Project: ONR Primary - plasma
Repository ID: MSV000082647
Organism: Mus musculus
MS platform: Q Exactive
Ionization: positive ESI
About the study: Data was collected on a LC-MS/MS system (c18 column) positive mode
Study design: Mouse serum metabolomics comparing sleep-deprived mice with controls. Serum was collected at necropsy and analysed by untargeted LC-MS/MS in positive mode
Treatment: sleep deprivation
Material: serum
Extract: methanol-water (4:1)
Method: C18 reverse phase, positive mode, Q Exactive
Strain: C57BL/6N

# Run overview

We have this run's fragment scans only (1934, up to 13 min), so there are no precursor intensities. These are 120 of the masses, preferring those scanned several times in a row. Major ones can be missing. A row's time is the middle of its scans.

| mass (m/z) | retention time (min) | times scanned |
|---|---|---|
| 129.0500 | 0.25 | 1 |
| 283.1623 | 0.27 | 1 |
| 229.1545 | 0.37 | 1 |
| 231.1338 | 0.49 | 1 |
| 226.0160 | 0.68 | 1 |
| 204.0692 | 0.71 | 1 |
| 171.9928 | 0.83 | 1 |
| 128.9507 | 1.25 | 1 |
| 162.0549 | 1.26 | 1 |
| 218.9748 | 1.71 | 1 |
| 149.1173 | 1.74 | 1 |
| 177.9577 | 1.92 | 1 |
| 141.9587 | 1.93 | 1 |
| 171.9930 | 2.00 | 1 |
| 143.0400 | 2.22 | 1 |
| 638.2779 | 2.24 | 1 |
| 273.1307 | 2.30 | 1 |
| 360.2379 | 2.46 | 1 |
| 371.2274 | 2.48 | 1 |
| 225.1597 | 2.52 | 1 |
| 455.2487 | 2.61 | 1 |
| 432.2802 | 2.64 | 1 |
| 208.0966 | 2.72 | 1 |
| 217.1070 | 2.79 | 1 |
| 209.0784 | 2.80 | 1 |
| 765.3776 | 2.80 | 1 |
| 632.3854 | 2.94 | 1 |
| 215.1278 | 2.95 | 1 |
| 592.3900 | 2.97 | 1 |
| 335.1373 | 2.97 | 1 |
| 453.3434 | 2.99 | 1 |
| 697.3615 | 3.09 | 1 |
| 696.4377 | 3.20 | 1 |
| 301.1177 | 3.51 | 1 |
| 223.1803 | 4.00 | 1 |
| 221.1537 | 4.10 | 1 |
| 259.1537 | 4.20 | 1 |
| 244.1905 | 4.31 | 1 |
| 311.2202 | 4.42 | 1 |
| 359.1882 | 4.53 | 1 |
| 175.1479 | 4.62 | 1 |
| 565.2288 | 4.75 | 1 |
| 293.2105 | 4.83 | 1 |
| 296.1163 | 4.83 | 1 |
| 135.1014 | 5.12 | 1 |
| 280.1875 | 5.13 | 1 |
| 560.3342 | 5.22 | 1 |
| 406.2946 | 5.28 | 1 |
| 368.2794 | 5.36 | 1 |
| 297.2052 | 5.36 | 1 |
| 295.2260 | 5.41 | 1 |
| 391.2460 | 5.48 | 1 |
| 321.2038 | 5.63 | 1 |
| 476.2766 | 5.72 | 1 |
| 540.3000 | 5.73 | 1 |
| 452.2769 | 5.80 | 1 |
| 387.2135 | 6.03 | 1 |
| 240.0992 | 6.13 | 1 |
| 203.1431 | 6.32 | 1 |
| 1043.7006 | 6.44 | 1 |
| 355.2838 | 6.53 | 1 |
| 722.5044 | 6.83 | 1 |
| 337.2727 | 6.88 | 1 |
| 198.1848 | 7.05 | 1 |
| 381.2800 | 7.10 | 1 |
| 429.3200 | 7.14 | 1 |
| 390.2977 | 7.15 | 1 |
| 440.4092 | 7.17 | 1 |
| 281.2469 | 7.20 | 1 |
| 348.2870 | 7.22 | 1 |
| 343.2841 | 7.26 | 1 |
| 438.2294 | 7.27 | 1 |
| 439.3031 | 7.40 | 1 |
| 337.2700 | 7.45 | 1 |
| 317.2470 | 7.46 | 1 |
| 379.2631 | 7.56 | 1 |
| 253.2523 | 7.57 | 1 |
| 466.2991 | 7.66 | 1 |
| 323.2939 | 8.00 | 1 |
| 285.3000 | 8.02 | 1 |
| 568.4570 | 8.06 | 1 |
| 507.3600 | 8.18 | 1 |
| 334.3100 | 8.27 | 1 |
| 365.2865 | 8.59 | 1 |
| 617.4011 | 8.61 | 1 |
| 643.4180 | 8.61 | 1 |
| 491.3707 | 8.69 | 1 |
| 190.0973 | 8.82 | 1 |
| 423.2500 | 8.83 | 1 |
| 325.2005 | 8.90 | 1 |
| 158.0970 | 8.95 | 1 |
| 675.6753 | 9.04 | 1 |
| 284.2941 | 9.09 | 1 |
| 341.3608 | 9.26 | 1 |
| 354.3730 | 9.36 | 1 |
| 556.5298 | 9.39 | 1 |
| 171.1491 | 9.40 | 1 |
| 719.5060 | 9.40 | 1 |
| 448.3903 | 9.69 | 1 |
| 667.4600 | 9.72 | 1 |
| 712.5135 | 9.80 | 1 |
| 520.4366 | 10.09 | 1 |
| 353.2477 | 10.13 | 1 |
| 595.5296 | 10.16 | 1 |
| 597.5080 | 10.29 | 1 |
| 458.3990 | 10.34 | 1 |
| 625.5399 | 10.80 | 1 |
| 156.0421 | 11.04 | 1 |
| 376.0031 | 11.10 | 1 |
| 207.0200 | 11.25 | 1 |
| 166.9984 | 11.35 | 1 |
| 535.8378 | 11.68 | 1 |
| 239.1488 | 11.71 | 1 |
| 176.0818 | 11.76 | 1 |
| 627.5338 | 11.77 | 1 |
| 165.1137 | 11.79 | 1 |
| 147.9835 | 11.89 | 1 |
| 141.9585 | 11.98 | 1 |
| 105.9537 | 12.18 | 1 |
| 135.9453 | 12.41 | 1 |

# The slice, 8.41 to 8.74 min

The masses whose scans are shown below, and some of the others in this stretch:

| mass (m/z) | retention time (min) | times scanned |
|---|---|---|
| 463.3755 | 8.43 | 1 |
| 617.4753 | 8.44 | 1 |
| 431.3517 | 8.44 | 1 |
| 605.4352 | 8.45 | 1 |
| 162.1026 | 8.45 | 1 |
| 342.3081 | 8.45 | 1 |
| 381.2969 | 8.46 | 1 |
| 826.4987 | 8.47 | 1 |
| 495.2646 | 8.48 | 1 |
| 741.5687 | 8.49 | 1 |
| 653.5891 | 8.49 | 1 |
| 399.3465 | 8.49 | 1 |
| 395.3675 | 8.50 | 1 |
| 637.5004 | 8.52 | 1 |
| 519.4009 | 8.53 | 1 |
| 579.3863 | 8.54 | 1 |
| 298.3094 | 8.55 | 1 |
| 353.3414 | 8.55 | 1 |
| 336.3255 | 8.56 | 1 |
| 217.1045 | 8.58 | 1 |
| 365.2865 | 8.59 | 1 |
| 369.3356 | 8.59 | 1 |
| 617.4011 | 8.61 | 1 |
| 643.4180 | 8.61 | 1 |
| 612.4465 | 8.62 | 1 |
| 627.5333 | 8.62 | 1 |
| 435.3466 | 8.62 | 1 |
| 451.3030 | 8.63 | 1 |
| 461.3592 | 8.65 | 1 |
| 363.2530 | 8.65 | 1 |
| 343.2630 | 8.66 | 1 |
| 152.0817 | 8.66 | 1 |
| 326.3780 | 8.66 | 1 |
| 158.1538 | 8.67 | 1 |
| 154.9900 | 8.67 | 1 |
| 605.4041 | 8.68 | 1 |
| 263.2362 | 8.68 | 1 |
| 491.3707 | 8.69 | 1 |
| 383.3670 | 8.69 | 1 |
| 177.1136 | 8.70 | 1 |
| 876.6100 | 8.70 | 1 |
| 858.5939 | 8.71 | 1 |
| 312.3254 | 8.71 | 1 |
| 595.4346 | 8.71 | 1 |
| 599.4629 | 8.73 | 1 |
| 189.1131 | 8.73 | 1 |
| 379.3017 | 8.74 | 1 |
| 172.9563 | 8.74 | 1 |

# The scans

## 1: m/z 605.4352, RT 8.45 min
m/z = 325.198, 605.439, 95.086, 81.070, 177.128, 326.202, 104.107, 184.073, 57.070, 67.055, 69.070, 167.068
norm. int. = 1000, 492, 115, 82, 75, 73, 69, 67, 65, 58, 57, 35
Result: Fragments with one fitting formula: 104.107 C5H14NO+, 95.086 C7H11+, 81.070 C6H9+, 69.070 C5H9+, 67.055 C5H7+, 57.070 C4H9+.

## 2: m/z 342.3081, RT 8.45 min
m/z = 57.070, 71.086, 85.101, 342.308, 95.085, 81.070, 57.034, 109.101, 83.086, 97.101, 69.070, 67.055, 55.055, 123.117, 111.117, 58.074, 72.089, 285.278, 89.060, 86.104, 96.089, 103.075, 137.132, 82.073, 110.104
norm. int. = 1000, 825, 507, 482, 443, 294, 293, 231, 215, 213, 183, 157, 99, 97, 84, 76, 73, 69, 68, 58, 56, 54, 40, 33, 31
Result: Fragments with one fitting formula: 123.117 C9H15+, 111.117 C8H15+, 109.101 C8H13+, 103.075 C5H11O2+, 97.101 C7H13+, 95.085 C7H11+, 89.060 C4H9O2+, 85.101 C6H13+, 83.086 C6H11+, 81.070 C6H9+, 71.086 C5H11+, 69.070 C5H9+, 67.055 C5H7+, 57.070 C4H9+, 57.034 C3H5O+, 55.055 C4H7+.

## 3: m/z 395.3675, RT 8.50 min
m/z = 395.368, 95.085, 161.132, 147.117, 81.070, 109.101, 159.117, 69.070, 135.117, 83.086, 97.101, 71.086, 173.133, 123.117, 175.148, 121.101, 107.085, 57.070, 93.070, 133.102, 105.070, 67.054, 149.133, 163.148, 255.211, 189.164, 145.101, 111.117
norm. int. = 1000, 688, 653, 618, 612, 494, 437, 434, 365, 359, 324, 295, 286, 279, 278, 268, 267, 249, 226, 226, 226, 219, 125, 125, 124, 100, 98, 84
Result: Ion C29H47+, likely [M+H-2H2O]+ of C29H50O2; structure open. Likely class: Steroids and steroid derivatives.
Peak assignments:
  57.070: C4H9+
  67.054: C5H7+
  69.070: C5H9+
  71.086: C5H11+
  81.070: C6H9+
  83.086: C6H11+
  93.070: C7H9+
  95.085: C7H11+
  97.101: C7H13+
  105.070: C8H9+
  107.085: C8H11+
  109.101: C8H13+
  111.117: C8H15+
  121.101: C9H13+
  123.117: C9H15+
  133.102: C10H13+
  135.117: C10H15+
  145.101: C11H13+
  147.117: C11H15+
  149.133: C11H17+
  159.117: C12H15+
  161.132: C12H17+
  163.148: C12H19+
  173.133: C13H17+
  175.148: C13H19+
  189.164: C14H21+
  255.211: C19H27+ (loss of C10H20)
  395.368: precursor

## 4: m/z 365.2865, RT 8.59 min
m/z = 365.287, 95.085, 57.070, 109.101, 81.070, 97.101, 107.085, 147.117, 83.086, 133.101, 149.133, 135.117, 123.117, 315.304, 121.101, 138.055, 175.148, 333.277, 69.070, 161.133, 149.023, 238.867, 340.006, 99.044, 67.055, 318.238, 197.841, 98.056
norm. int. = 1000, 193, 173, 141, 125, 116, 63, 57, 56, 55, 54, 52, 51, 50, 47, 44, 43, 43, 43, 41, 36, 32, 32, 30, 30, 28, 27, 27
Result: Fragments with one fitting formula: 149.133 C11H17+, 147.117 C11H15+, 138.055 C7H8NO2+, 135.117 C10H15+, 133.101 C10H13+, 123.117 C9H15+, 121.101 C9H13+, 109.101 C8H13+, 107.085 C8H11+, 99.044 C5H7O2+, 97.101 C7H13+, 95.085 C7H11+, 83.086 C6H11+, 81.070 C6H9+, 69.070 C5H9+, 67.055 C5H7+, 57.070 C4H9+.

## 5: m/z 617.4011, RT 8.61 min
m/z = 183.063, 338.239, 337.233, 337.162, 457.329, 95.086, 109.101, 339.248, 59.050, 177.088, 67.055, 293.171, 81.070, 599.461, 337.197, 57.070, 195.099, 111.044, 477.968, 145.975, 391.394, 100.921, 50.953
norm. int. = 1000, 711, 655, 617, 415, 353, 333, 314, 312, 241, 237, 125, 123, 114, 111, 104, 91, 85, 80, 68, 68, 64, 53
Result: Tentative composition C34H58NaO8+. Another ion of the same compound would help confirm this.
Peak assignments:
  57.070: C4H9+
  59.050: C3H7O+
  67.055: C5H7+
  81.070: C6H9+
  95.086: C7H11+
  109.101: C8H13+
  111.044: C6H7O2+
  177.088: C9H14NaO2+
  183.063: C7H12NaO4+
  195.099: C9H16NaO3+
  293.171: C15H26NaO4+
  337.162: C16H26NaO6+
  391.394: C27H51O+
  457.329: C27H46NaO4+ (loss of C7H12O4)

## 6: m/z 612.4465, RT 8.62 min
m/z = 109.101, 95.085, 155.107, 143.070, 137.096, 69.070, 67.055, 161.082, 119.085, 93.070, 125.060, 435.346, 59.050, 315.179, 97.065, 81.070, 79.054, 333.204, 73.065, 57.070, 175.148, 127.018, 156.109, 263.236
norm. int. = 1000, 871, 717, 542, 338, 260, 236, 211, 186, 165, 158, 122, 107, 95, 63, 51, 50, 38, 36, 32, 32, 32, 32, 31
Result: Tentative composition C34H62NO8+.
Peak assignments:
  59.050: C3H7O+
  67.055: C5H7+
  69.070: C5H9+
  79.054: C6H7+
  81.070: C6H9+
  93.070: C7H9+
  95.085: C7H11+
  97.065: C6H9O+
  109.101: C8H13+
  119.085: C9H11+
  125.060: C7H9O2+
  137.096: C9H13O+
  143.070: C7H11O3+
  155.107: C9H15O2+
  161.082: C7H13O4+
  435.346: C27H47O4+ (loss of C7H15NO4)

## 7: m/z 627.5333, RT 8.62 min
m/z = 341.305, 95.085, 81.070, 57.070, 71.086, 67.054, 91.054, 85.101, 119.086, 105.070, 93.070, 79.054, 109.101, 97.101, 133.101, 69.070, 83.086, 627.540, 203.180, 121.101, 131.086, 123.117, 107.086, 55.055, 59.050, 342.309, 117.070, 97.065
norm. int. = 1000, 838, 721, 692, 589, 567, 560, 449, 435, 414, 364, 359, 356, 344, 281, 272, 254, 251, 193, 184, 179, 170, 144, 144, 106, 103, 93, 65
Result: Tentative composition C41H71O4+.
Peak assignments:
  55.055: C4H7+
  57.070: C4H9+
  59.050: C3H7O+
  67.054: C5H7+
  69.070: C5H9+
  71.086: C5H11+
  79.054: C6H7+
  81.070: C6H9+
  83.086: C6H11+
  85.101: C6H13+
  91.054: C7H7+
  93.070: C7H9+
  95.085: C7H11+
  97.065: C6H9O+
  97.101: C7H13+
  105.070: C8H9+
  107.086: C8H11+
  109.101: C8H13+
  117.070: C9H9+
  119.086: C9H11+
  121.101: C9H13+
  123.117: C9H15+
  131.086: C10H11+
  133.101: C10H13+
  203.180: C15H23+
  341.305: C21H41O3+
  627.540: precursor

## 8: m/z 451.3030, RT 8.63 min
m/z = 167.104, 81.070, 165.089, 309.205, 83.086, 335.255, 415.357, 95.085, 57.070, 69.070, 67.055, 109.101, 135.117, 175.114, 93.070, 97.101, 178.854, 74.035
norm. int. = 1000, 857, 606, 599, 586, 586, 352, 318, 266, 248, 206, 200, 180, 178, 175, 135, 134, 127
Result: Fragments with one fitting formula: 135.117 C10H15+, 109.101 C8H13+, 97.101 C7H13+, 95.085 C7H11+, 93.070 C7H9+, 83.086 C6H11+, 81.070 C6H9+, 69.070 C5H9+, 57.070 C4H9+. Ranked ion formulas (unconfirmed): C24H44NaO6+ 0.11.

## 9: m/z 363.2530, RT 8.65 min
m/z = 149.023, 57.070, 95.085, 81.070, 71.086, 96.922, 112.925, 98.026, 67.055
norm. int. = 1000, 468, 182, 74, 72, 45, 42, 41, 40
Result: Tentatively Diheptyl phthalate, CCCCCCCOC(=O)c1ccccc1C(=O)OCCCCCCC or a related isomer (C22H34O4, [M+H]+).
Peak assignments:
  57.070: C4H9+
  67.055: C5H7+
  71.086: C5H11+
  81.070: C6H9+
  95.085: C7H11+
  149.023: C8H5O3+

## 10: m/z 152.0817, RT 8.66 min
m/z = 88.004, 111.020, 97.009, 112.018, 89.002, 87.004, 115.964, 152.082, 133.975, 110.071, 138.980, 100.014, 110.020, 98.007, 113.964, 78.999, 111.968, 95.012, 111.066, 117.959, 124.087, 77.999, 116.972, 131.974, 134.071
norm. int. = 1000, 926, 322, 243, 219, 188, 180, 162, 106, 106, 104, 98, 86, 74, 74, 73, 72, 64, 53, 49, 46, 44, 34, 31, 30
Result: Tentative composition C7H10N3O+. The call may need more than this one scan. Some main peaks are unassigned, so the spectrum may be mixed.

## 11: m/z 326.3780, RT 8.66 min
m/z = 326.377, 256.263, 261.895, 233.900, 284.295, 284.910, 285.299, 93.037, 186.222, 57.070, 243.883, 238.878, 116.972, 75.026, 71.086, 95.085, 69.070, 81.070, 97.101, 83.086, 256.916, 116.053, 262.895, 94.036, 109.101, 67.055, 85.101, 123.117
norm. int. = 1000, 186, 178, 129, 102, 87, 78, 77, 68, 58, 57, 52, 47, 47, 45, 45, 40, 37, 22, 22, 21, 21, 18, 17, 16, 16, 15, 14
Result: Tentative composition C22H48N+. A better scan would help confirm this.

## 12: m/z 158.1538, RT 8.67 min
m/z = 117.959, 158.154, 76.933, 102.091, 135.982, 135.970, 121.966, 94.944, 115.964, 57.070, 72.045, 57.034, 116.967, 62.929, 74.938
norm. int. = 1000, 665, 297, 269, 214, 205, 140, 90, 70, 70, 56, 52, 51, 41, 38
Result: Ion C9H20NO+, likely [M+H]+ of C9H19NO; structure open.

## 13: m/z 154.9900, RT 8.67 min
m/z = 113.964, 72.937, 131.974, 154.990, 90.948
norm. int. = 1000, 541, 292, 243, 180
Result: Likely inorganic or metal-containing ion.

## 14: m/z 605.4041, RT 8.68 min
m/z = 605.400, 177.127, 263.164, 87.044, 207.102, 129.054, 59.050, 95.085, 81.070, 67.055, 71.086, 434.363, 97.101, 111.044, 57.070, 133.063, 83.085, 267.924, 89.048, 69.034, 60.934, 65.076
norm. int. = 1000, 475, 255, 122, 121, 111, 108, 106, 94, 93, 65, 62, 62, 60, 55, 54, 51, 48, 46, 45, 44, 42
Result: Tentative composition C33H58NaO8+. Another ion of the same compound would help confirm this.
Peak assignments:
  57.070: C4H9+
  59.050: C3H7O+
  67.055: C5H7+
  69.034: C4H5O+
  71.086: C5H11+
  81.070: C6H9+
  83.085: C6H11+
  87.044: C4H7O2+
  95.085: C7H11+
  97.101: C7H13+
  111.044: C6H7O2+
  129.054: C6H9O3+
  133.063: C7H10NaO+
  177.127: C12H17O+
  207.102: C12H15O3+
  263.164: C16H23O3+
  605.400: precursor

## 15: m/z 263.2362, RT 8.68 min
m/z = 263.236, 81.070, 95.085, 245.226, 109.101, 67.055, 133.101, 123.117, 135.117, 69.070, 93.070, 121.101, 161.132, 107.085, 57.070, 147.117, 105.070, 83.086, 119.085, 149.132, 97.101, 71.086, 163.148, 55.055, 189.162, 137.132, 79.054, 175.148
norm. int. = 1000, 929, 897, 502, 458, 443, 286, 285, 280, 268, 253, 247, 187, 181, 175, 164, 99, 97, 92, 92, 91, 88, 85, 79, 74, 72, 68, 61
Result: Composition C18H31O+; not identified further.
Peak assignments:
  55.055: C4H7+
  57.070: C4H9+
  67.055: C5H7+ (loss of C13H24O)
  69.070: C5H9+ (loss of C13H22O)
  71.086: C5H11+ (loss of C13H20O)
  79.054: C6H7+ (loss of C12H24O)
  81.070: C6H9+ (loss of C12H22O)
  83.086: C6H11+ (loss of C12H20O)
  93.070: C7H9+ (loss of C11H22O)
  95.085: C7H11+ (loss of C11H20O)
  97.101: C7H13+ (loss of C11H18O)
  105.070: C8H9+ (loss of C10H22O)
  107.085: C8H11+ (loss of C10H20O)
  109.101: C8H13+ (loss of C10H18O)
  119.085: C9H11+ (loss of C9H20O)
  121.101: C9H13+ (loss of C9H18O)
  123.117: C9H15+ (loss of C9H16O)
  133.101: C10H13+ (loss of C8H18O)
  135.117: C10H15+ (loss of C8H16O)
  137.132: C10H17+ (loss of C8H14O)
  147.117: C11H15+ (loss of C7H16O)
  149.132: C11H17+ (loss of C7H14O)
  161.132: C12H17+ (loss of C6H14O)
  163.148: C12H19+ (loss of C6H12O)
  175.148: C13H19+ (loss of C5H12O)
  245.226: C18H29+ (loss of H2O)
  263.236: precursor

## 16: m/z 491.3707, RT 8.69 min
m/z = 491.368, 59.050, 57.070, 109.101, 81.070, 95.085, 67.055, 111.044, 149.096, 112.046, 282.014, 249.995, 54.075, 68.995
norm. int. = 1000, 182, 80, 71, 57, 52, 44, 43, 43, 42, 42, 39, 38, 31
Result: Fragments with one fitting formula: 149.096 C10H13O+, 111.044 C6H7O2+, 109.101 C8H13+, 95.085 C7H11+, 81.070 C6H9+, 67.055 C5H7+, 59.050 C3H7O+.

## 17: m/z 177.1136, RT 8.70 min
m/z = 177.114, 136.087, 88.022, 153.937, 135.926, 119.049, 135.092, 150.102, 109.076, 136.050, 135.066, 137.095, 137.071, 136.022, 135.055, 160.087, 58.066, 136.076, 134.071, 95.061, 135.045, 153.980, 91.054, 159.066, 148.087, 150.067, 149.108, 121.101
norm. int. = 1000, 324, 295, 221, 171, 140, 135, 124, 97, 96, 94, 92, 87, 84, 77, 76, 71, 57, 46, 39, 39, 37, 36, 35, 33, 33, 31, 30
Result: Tentative composition C9H13N4+. A better scan would help confirm this.

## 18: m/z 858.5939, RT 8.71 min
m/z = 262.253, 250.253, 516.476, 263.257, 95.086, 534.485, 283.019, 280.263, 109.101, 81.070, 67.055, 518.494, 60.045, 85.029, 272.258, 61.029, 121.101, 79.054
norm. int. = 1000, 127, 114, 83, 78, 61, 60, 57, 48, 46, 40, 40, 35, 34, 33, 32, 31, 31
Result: A weak lead: Hex2Cer 34:3;O2, C46H83NO13, [M+H]+.
Peak assignments:
  67.055: C5H7+
  81.070: C6H9+
  95.086: C7H11+
  109.101: C8H13+
  250.253: C17H32N+
  262.253: C18H32N+
  280.263: C18H34NO+
  516.476: C34H62NO2+

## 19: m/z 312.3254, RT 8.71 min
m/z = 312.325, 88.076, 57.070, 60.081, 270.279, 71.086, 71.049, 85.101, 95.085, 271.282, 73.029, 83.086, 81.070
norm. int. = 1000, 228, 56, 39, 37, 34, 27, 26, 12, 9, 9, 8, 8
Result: Tentatively N-hexadecylbutanamide, CCCCCCCCCCCCCCCCNC(=O)CCC or a related isomer (C20H41NO, [M+H]+).
Peak assignments:
  57.070: C4H9+
  60.081: C3H10N+
  71.049: C4H7O+
  71.086: C5H11+
  85.101: C6H13+
  88.076: C4H10NO+
  95.085: C7H11+
  270.279: C17H36NO+ (loss of C3H6)
  312.325: precursor
Possible structures for C20H41NO [M+H]+ (probability):
  35% N-hexadecylbutanamide, CCCCCCCCCCCCCCCCNC(=O)CCC
  4% N-hexadecyl-2-methylpropanamide, CCCCCCCCCCCCCCCCNC(=O)C(C)C
  61% none of these

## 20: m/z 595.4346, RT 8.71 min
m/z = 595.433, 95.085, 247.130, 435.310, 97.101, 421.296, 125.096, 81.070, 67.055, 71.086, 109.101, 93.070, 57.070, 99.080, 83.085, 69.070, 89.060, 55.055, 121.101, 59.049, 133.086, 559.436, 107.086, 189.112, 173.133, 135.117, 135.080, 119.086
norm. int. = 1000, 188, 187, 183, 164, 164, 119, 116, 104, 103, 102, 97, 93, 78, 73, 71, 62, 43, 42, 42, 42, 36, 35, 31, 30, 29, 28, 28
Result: Fragments with one fitting formula: 173.133 C13H17+, 135.117 C10H15+, 135.080 C9H11O+, 133.086 C6H13O3+, 125.096 C8H13O+, 121.101 C9H13+, 119.086 C9H11+, 109.101 C8H13+, 107.086 C8H11+, 99.080 C6H11O+, 97.101 C7H13+, 95.085 C7H11+, 93.070 C7H9+, 89.060 C4H9O2+, 83.085 C6H11+, 81.070 C6H9+, 71.086 C5H11+, 69.070 C5H9+, 67.055 C5H7+, 59.049 C3H7O+, 57.070 C4H9+, 55.055 C4H7+. Often a marker: 133.086 (polyethylene glycol unit), 89.060 (polyethylene glycol unit); isomers are possible.

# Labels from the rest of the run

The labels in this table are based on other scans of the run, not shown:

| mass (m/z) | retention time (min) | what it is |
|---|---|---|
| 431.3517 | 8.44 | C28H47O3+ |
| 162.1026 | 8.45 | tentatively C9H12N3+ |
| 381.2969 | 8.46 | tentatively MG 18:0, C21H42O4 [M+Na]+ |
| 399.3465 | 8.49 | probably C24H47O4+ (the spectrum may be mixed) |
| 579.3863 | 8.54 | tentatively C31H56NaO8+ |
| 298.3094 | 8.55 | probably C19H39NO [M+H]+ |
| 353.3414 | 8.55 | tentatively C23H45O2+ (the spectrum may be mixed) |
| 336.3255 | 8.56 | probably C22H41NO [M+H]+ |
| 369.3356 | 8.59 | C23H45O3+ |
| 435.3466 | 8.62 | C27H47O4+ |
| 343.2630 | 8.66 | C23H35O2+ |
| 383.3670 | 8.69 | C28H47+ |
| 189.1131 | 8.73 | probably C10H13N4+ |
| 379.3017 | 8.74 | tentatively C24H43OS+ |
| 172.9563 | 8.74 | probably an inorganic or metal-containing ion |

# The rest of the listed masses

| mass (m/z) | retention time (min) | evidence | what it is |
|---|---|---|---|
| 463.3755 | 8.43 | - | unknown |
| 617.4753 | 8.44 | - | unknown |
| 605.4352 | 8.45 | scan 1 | unknown |
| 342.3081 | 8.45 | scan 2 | unknown |
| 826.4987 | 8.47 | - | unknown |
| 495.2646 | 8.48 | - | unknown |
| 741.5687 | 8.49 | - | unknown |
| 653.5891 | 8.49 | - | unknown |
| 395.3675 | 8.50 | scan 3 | probably C29H50O2 [M+H-2H2O]+ |
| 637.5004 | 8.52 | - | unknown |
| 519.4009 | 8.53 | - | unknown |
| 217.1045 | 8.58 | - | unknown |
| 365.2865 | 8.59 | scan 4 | unknown |
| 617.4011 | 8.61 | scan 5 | tentatively C34H58NaO8+ |
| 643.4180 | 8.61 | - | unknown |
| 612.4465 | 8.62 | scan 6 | tentatively C34H62NO8+ |
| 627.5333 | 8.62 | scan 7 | tentatively C41H71O4+ |
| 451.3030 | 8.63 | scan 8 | unknown |
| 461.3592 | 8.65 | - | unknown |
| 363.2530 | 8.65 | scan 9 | tentatively Diheptyl phthalate or an isomer, C22H34O4 [M+H]+, usually a lab contaminant |
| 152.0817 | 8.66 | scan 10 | tentatively C7H10N3O+ (the spectrum may be mixed) |
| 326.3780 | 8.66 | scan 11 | tentatively C22H48N+ |
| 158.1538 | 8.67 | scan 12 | probably C9H19NO [M+H]+ |
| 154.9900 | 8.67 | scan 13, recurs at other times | probably an inorganic or metal-containing ion (perhaps background, or a peak's tail) |
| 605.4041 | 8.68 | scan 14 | tentatively C33H58NaO8+ |
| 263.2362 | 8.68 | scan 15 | C18H31O+ |
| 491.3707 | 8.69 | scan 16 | unknown |
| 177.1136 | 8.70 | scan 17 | tentatively C9H13N4+ |
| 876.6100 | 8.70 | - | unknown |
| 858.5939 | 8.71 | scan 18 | tentatively Hex2Cer 34:3;O2, C46H83NO13 [M+H]+ |
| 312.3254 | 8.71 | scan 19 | tentatively N-hexadecylbutanamide or an isomer, C20H41NO [M+H]+, usually a lab contaminant |
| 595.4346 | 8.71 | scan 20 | unknown |
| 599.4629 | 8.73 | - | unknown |